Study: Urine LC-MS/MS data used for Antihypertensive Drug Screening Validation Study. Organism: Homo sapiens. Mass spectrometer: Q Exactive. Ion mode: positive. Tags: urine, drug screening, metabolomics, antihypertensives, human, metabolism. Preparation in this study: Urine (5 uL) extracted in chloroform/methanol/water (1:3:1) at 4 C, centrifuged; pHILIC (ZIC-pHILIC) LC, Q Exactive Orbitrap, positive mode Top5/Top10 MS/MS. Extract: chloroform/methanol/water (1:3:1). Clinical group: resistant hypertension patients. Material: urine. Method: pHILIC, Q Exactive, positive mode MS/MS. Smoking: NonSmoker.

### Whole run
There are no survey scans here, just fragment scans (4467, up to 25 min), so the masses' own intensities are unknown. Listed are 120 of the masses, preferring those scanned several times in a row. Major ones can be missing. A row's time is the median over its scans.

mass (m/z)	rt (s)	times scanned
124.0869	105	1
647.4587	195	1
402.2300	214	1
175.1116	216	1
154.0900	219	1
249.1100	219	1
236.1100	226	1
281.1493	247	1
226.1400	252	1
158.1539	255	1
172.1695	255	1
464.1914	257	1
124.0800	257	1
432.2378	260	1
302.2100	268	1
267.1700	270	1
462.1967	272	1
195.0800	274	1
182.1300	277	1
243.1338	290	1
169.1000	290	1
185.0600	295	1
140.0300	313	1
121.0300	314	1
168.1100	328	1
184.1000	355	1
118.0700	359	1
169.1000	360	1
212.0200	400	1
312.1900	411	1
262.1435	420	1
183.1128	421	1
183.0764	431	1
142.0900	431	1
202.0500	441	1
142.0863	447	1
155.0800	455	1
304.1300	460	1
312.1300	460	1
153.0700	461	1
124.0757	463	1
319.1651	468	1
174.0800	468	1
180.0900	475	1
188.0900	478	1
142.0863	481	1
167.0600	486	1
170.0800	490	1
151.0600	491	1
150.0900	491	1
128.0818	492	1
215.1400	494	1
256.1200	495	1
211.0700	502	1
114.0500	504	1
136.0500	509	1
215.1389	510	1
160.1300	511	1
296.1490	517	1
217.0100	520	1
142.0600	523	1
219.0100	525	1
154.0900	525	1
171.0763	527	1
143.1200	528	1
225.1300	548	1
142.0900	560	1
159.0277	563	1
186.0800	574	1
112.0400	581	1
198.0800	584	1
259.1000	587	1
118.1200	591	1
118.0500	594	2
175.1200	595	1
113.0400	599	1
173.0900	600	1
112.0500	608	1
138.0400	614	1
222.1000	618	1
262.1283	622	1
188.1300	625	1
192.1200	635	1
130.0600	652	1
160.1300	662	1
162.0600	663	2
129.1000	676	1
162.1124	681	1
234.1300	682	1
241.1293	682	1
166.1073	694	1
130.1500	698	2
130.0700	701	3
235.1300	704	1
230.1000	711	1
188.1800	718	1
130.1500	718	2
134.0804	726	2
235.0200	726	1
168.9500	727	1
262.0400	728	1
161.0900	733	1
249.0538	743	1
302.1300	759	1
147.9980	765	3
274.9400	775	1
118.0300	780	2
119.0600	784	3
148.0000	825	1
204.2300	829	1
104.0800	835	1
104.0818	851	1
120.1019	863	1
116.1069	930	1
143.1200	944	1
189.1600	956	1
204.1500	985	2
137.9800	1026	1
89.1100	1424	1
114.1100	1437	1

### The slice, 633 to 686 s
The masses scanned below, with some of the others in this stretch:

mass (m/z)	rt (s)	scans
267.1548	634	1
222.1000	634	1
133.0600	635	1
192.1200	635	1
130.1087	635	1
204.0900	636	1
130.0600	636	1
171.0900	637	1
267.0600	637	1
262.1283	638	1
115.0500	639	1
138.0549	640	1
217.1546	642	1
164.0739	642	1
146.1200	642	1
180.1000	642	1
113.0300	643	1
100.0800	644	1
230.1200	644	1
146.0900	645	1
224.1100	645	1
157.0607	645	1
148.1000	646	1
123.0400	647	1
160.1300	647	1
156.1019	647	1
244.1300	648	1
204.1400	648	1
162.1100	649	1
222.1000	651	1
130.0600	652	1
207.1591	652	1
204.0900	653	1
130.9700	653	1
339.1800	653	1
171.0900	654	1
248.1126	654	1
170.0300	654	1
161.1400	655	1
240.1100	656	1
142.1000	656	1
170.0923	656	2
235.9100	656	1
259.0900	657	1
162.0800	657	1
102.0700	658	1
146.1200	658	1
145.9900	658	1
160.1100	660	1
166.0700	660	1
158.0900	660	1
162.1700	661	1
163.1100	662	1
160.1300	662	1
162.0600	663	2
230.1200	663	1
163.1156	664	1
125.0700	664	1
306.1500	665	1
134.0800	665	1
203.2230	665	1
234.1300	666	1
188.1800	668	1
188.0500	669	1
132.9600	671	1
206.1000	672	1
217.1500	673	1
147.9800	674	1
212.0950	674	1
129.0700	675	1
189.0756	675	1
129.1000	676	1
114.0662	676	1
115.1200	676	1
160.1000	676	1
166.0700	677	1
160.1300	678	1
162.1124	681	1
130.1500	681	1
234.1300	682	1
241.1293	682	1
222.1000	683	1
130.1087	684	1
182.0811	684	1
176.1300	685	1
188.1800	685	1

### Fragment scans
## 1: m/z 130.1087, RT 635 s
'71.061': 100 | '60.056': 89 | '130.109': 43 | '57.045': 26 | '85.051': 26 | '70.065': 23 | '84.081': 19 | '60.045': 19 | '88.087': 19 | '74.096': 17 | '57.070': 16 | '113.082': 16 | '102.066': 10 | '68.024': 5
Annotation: Formula only (level 4): C4H11N5, [M+H]+.
Peak assignments: 130.109 precursor; 113.082 C4H9N4+ loss of NH3; 88.087 C3H10N3+ loss of CH2N2; 71.061 C3H7N2+ loss of CH5N3; 57.045 C2H5N2+ loss of C2H7N3

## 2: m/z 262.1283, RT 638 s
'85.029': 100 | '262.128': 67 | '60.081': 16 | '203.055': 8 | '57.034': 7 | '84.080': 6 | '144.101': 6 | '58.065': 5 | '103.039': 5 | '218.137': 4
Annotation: Lipid CAR 4:1;O2 (C11H19NO6, [M+H]+), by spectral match.
Peak assignments: 262.128 precursor; 203.055 C8H11O6+ loss of C3H9N; 144.101 C7H14NO2+; 103.039 C4H7O3+; 85.029 C4H5O2+; 60.081 C3H10N+; 57.034 C3H5O+

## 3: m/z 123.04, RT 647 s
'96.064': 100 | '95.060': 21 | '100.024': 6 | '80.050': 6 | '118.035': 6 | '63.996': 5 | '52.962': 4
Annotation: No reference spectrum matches. No formula scored well.

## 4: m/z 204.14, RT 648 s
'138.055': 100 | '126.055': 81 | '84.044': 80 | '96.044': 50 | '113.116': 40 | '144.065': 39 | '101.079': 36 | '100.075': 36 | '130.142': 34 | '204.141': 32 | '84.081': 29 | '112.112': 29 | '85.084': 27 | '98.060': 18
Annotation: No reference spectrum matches. No formula scored well. Small ions: 112.112 C7H14N+, 100.075 C5H10NO+, 98.060 C5H8NO+, 96.044 C5H6NO+, 84.081 C5H10N+, 84.044 C4H6NO+.

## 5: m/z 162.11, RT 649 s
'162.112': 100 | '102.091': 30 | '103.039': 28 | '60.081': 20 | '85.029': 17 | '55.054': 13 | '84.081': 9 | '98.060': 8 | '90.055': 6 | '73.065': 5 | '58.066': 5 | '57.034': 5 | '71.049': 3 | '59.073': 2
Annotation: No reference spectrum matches. No formula scored well. Small ions: 90.055 C3H8NO2+.

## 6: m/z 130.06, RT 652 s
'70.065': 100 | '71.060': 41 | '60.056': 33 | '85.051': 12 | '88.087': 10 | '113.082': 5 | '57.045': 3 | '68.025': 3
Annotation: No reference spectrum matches. No formula scored well. Small ions: 71.060 C3H7N2+.

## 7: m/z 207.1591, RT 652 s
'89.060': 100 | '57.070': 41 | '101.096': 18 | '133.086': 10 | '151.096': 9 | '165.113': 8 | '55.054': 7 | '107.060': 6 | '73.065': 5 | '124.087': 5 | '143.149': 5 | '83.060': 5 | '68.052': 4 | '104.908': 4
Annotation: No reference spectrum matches. No formula scored well. Small ions: 133.086 C6H13O3+, 124.087 C6H10N3+, 107.060 C6H7N2+, 101.096 C6H13O+, 89.060 C4H9O2+, 73.065 C4H9O+, 57.070 C4H9+.

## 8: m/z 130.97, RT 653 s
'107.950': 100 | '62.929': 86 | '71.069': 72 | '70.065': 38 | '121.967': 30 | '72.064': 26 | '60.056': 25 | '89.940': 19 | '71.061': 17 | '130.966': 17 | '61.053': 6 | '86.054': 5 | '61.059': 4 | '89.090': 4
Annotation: Likely inorganic or metal-containing ion. This scan alone may not settle the call. Estimated probability 0.78.

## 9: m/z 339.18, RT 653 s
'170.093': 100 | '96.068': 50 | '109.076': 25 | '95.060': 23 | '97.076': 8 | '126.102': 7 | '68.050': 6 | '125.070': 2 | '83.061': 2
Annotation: Possibly a dimer of the ion at 170.093. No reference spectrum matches. No formula scored well. Small ions: 170.093 C7H12N3O2+, 126.102 C6H12N3+, 109.076 C6H9N2+, 97.076 C5H9N2+, 95.060 C5H7N2+, 68.050 C4H6N+.

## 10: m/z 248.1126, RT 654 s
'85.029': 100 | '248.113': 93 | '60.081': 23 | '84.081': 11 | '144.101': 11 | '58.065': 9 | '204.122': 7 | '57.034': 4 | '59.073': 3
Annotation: Level 2: Malonylcarnitine | C10H17NO6 | [M+H]+ | O=C([O-])CC(C[N+](C)(C)C)OC(=O)CC(=O)O.
Peak assignments: 248.113 precursor; 144.101 C7H14NO2+ from *C(CC(=O)[O-])C[N+](C)(C)C; 85.029 C4H5O2+ acylcarnitine marker; 60.081 C3H10N+ protonated trimethylamine; 58.065 C3H8N+ dimethyliminium; 57.034 C3H5O+

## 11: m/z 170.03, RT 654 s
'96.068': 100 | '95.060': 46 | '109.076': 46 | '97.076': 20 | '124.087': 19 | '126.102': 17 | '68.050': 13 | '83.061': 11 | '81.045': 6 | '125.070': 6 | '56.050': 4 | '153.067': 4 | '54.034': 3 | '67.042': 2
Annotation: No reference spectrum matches. No formula scored well.

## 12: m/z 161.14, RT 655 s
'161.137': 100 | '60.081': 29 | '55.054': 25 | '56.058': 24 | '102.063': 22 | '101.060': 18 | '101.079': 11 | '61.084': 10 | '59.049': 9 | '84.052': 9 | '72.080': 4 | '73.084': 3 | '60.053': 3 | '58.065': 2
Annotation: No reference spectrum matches. No formula scored well. Small ions: 72.080 C4H10N+, 60.081 C3H10N+, 58.065 C3H8N+.

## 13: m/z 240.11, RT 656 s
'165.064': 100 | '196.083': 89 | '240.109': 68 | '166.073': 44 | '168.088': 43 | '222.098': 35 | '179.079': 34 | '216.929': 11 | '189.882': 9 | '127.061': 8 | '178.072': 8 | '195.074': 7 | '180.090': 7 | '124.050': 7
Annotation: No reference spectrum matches. No formula scored well. Small ions: 168.088 C6H10N5O+, 166.073 C6H8N5O+.

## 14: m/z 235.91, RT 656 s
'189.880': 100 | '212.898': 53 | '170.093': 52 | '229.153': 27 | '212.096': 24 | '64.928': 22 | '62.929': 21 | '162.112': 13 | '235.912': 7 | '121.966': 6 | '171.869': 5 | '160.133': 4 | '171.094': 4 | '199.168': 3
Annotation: Likely inorganic or metal-containing ion. Estimated probability 0.80.

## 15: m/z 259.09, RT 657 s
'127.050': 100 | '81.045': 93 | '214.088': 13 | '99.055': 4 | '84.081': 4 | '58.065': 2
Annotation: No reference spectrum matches. No formula scored well. Small ions: 81.045 C4H5N2+.

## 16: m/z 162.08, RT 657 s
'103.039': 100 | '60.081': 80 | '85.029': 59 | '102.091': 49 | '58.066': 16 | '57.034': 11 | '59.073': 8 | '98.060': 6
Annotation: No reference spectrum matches. No formula scored well. Small ions: 102.091 C5H12NO+, 60.081 C3H10N+, 58.066 C3H8N+.

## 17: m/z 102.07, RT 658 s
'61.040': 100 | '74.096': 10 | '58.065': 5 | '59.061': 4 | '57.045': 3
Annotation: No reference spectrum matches. No formula scored well.

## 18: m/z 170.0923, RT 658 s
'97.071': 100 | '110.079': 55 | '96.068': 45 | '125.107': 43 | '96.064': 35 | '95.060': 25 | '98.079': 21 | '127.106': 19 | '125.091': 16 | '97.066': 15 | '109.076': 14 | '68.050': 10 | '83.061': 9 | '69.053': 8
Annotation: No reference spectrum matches. No formula scored well. Small ions: 109.076 C6H9N2+, 95.060 C5H7N2+, 83.061 C4H7N2+, 68.050 C4H6N+.

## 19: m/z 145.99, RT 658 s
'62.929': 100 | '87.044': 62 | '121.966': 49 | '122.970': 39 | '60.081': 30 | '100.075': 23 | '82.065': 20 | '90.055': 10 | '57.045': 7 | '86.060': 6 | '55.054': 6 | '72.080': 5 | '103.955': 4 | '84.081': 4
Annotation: Likely inorganic or metal-containing ion. Estimated probability 0.80.

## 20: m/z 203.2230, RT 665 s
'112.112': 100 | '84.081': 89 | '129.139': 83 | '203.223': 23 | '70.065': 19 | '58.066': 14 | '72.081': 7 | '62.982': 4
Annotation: [M+H]+ of Spermine (C10H26N4); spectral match. NCCCNCCCCNCCCN.
Peak assignments: 203.223 precursor; 129.139 C7H17N2+ from *CCCCNCCCN; 84.081 C5H10N+; 72.081 C4H10N+; 70.065 C4H8N+; 58.066 C3H8N+

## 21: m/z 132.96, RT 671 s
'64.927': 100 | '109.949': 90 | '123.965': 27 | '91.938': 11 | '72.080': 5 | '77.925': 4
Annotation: Likely inorganic or metal-containing ion. Estimated probability 0.80.

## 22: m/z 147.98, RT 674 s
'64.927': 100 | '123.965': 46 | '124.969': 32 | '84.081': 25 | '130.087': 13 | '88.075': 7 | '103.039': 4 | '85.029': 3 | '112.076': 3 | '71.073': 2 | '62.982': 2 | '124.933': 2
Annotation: Likely inorganic or metal-containing ion. This scan alone may not settle the call. Estimated probability 0.78.

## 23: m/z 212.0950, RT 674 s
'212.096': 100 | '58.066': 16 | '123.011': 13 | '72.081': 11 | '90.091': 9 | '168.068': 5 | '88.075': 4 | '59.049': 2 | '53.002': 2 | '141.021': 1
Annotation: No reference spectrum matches. No formula scored well. Small ions: 90.091 C4H12NO+, 88.075 C4H10NO+, 72.081 C4H10N+, 59.049 C3H7O+, 58.066 C3H8N+.

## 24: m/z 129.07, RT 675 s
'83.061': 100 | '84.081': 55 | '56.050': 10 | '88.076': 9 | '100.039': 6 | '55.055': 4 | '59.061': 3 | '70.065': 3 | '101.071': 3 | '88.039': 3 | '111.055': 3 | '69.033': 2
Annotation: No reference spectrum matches. No formula scored well.

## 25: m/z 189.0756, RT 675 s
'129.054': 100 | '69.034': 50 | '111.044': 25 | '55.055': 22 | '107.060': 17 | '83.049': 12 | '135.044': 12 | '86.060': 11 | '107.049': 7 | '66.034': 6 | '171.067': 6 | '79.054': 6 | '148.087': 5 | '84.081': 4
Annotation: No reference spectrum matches. No formula scored well. Small ions: 171.067 C9H7N4+, 111.044 C6H7O2+, 107.060 C6H7N2+, 86.060 C4H8NO+, 83.049 C5H7O+, 69.034 C4H5O+, 66.034 C4H4N+, 55.055 C4H7+.

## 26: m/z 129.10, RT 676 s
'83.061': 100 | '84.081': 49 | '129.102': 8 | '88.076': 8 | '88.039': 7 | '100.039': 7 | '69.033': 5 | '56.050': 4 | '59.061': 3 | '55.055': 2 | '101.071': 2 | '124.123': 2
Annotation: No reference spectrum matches. No formula scored well. Small ions: 83.061 C4H7N2+.

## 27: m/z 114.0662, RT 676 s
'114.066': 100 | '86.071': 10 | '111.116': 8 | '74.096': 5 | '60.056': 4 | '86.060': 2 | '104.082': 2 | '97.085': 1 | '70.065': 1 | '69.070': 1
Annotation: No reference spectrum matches. No formula scored well. Small ions: 86.071 C3H8N3+, 86.060 C4H8NO+, 70.065 C4H8N+, 69.070 C5H9+.

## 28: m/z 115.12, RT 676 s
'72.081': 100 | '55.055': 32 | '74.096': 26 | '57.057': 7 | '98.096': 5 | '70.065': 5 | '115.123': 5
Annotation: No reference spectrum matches. No formula scored well.

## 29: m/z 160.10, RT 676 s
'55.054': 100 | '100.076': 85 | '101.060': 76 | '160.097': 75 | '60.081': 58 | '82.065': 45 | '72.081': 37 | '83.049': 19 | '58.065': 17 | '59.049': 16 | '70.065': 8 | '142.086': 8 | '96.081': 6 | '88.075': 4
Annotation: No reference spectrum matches. No formula scored well.

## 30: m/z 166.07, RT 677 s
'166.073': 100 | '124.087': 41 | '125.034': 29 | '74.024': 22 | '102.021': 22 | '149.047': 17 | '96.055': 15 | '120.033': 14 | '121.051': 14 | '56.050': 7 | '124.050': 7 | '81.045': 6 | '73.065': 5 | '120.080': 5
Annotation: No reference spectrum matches. No formula scored well. Small ions: 74.024 C2H4NO2+, 56.050 C3H6N+.

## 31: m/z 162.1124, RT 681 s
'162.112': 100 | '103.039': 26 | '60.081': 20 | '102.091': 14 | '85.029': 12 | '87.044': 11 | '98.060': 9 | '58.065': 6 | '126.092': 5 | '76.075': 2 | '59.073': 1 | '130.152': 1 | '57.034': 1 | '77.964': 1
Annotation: C7H15NO3, [M+H]+: Carnitine or an isomer (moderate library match). C[N+](C)(C)CC(O)CC(=O)[O-].
Peak assignments: 162.112 precursor; 103.039 C4H7O3+ loss of C3H9N; 102.091 C5H12NO+ loss of C2H4O2; 85.029 C4H5O2+; 60.081 C3H10N+; 58.065 C3H8N+; 57.034 C3H5O+

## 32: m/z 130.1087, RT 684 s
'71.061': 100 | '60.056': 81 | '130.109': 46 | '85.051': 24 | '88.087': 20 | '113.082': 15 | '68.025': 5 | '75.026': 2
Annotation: Best formula C4H11N5 as [M+H]+; not identified further.
Peak assignments: 130.109 precursor; 113.082 C4H9N4+ loss of NH3; 88.087 C3H10N3+ loss of CH2N2; 71.061 C3H7N2+ loss of CH5N3

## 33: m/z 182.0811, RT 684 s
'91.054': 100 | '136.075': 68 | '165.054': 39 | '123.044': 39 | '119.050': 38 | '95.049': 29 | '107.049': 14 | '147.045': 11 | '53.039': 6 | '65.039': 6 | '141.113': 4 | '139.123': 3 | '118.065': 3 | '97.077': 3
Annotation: C9H11NO3, seen as [M+H]+. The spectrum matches Tyrosine, NC(Cc1ccc(O)cc1)C(=O)O (MSI level 2).
Peak assignments: 165.054 C9H9O3+ loss of NH3; 147.045 C9H7O2+ loss of H2O + NH3; 136.075 C8H10NO+ tyrosine immonium; 123.044 C7H7O2+ loss of C2H5NO; 119.050 C8H7O+ loss of CH5NO2; 118.065 C8H8N+ loss of CH2O2 + H2O; 107.049 C7H7O+ hydroxybenzyl; 95.049 C6H7O+ from *c1ccc(O)cc1; 91.054 C7H7+ benzyl/tropylium; 65.039 C5H5+

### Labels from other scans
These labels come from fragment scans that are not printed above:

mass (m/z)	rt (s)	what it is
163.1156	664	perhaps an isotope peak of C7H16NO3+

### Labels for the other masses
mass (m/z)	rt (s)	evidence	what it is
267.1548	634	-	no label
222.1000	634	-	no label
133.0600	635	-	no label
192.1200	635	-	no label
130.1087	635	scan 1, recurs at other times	probably C4H11N5 [M+H]+ (perhaps background, or a peak's tail)
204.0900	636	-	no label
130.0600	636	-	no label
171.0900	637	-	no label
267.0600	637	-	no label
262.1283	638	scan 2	putatively CAR 4:1;O2, C11H19NO6 [M+H]+
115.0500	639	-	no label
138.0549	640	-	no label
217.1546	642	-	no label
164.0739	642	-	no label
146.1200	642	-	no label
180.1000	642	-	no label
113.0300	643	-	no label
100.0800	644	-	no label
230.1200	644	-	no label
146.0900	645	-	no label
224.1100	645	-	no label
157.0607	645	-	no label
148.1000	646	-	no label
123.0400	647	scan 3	no label
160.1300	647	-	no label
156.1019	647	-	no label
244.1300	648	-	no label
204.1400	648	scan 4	no label
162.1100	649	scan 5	no label
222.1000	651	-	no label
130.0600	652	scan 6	no label
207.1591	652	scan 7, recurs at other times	no label (perhaps background, or a peak's tail)
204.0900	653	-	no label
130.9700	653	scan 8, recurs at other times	probably an inorganic or metal-containing ion (perhaps background, or a peak's tail)
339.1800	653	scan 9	no label
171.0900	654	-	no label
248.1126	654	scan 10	putatively Malonylcarnitine, C10H17NO6 [M+H]+
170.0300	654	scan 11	no label
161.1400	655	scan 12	no label
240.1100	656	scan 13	no label
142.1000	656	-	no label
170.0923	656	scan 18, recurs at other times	no label (perhaps background, or a peak's tail)
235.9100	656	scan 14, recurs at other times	probably an inorganic or metal-containing ion (perhaps background, or a peak's tail)
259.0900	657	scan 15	no label
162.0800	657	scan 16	no label
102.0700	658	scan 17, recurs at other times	no label (perhaps background, or a peak's tail)
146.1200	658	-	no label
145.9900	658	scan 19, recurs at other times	probably an inorganic or metal-containing ion (perhaps background, or a peak's tail)
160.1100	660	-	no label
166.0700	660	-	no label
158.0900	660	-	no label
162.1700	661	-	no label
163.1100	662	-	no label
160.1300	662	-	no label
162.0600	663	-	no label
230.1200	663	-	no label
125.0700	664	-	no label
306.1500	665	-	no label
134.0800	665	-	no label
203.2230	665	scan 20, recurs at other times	putatively Spermine, C10H26N4 [M+H]+ (perhaps background, or a peak's tail)
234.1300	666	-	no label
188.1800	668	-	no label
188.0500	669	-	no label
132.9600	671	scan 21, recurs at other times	probably an inorganic or metal-containing ion (perhaps background, or a peak's tail)
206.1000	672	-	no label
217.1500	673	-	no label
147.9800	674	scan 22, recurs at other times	probably an inorganic or metal-containing ion (perhaps background, or a peak's tail)
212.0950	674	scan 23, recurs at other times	no label (perhaps background, or a peak's tail)
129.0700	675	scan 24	no label
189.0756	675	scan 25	no label
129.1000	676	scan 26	no label
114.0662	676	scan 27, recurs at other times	no label (perhaps background, or a peak's tail)
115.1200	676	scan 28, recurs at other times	no label (perhaps background, or a peak's tail)
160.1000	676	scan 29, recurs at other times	no label (perhaps background, or a peak's tail)
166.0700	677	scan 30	no label
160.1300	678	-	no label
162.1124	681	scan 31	tentatively Carnitine or an isomer, C7H15NO3 [M+H]+
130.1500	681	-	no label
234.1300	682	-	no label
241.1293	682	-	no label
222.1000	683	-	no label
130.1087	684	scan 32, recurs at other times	probably C4H11N5 [M+H]+ (perhaps background, or a peak's tail)
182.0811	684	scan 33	putatively Tyrosine, C9H11NO3 [M+H]+
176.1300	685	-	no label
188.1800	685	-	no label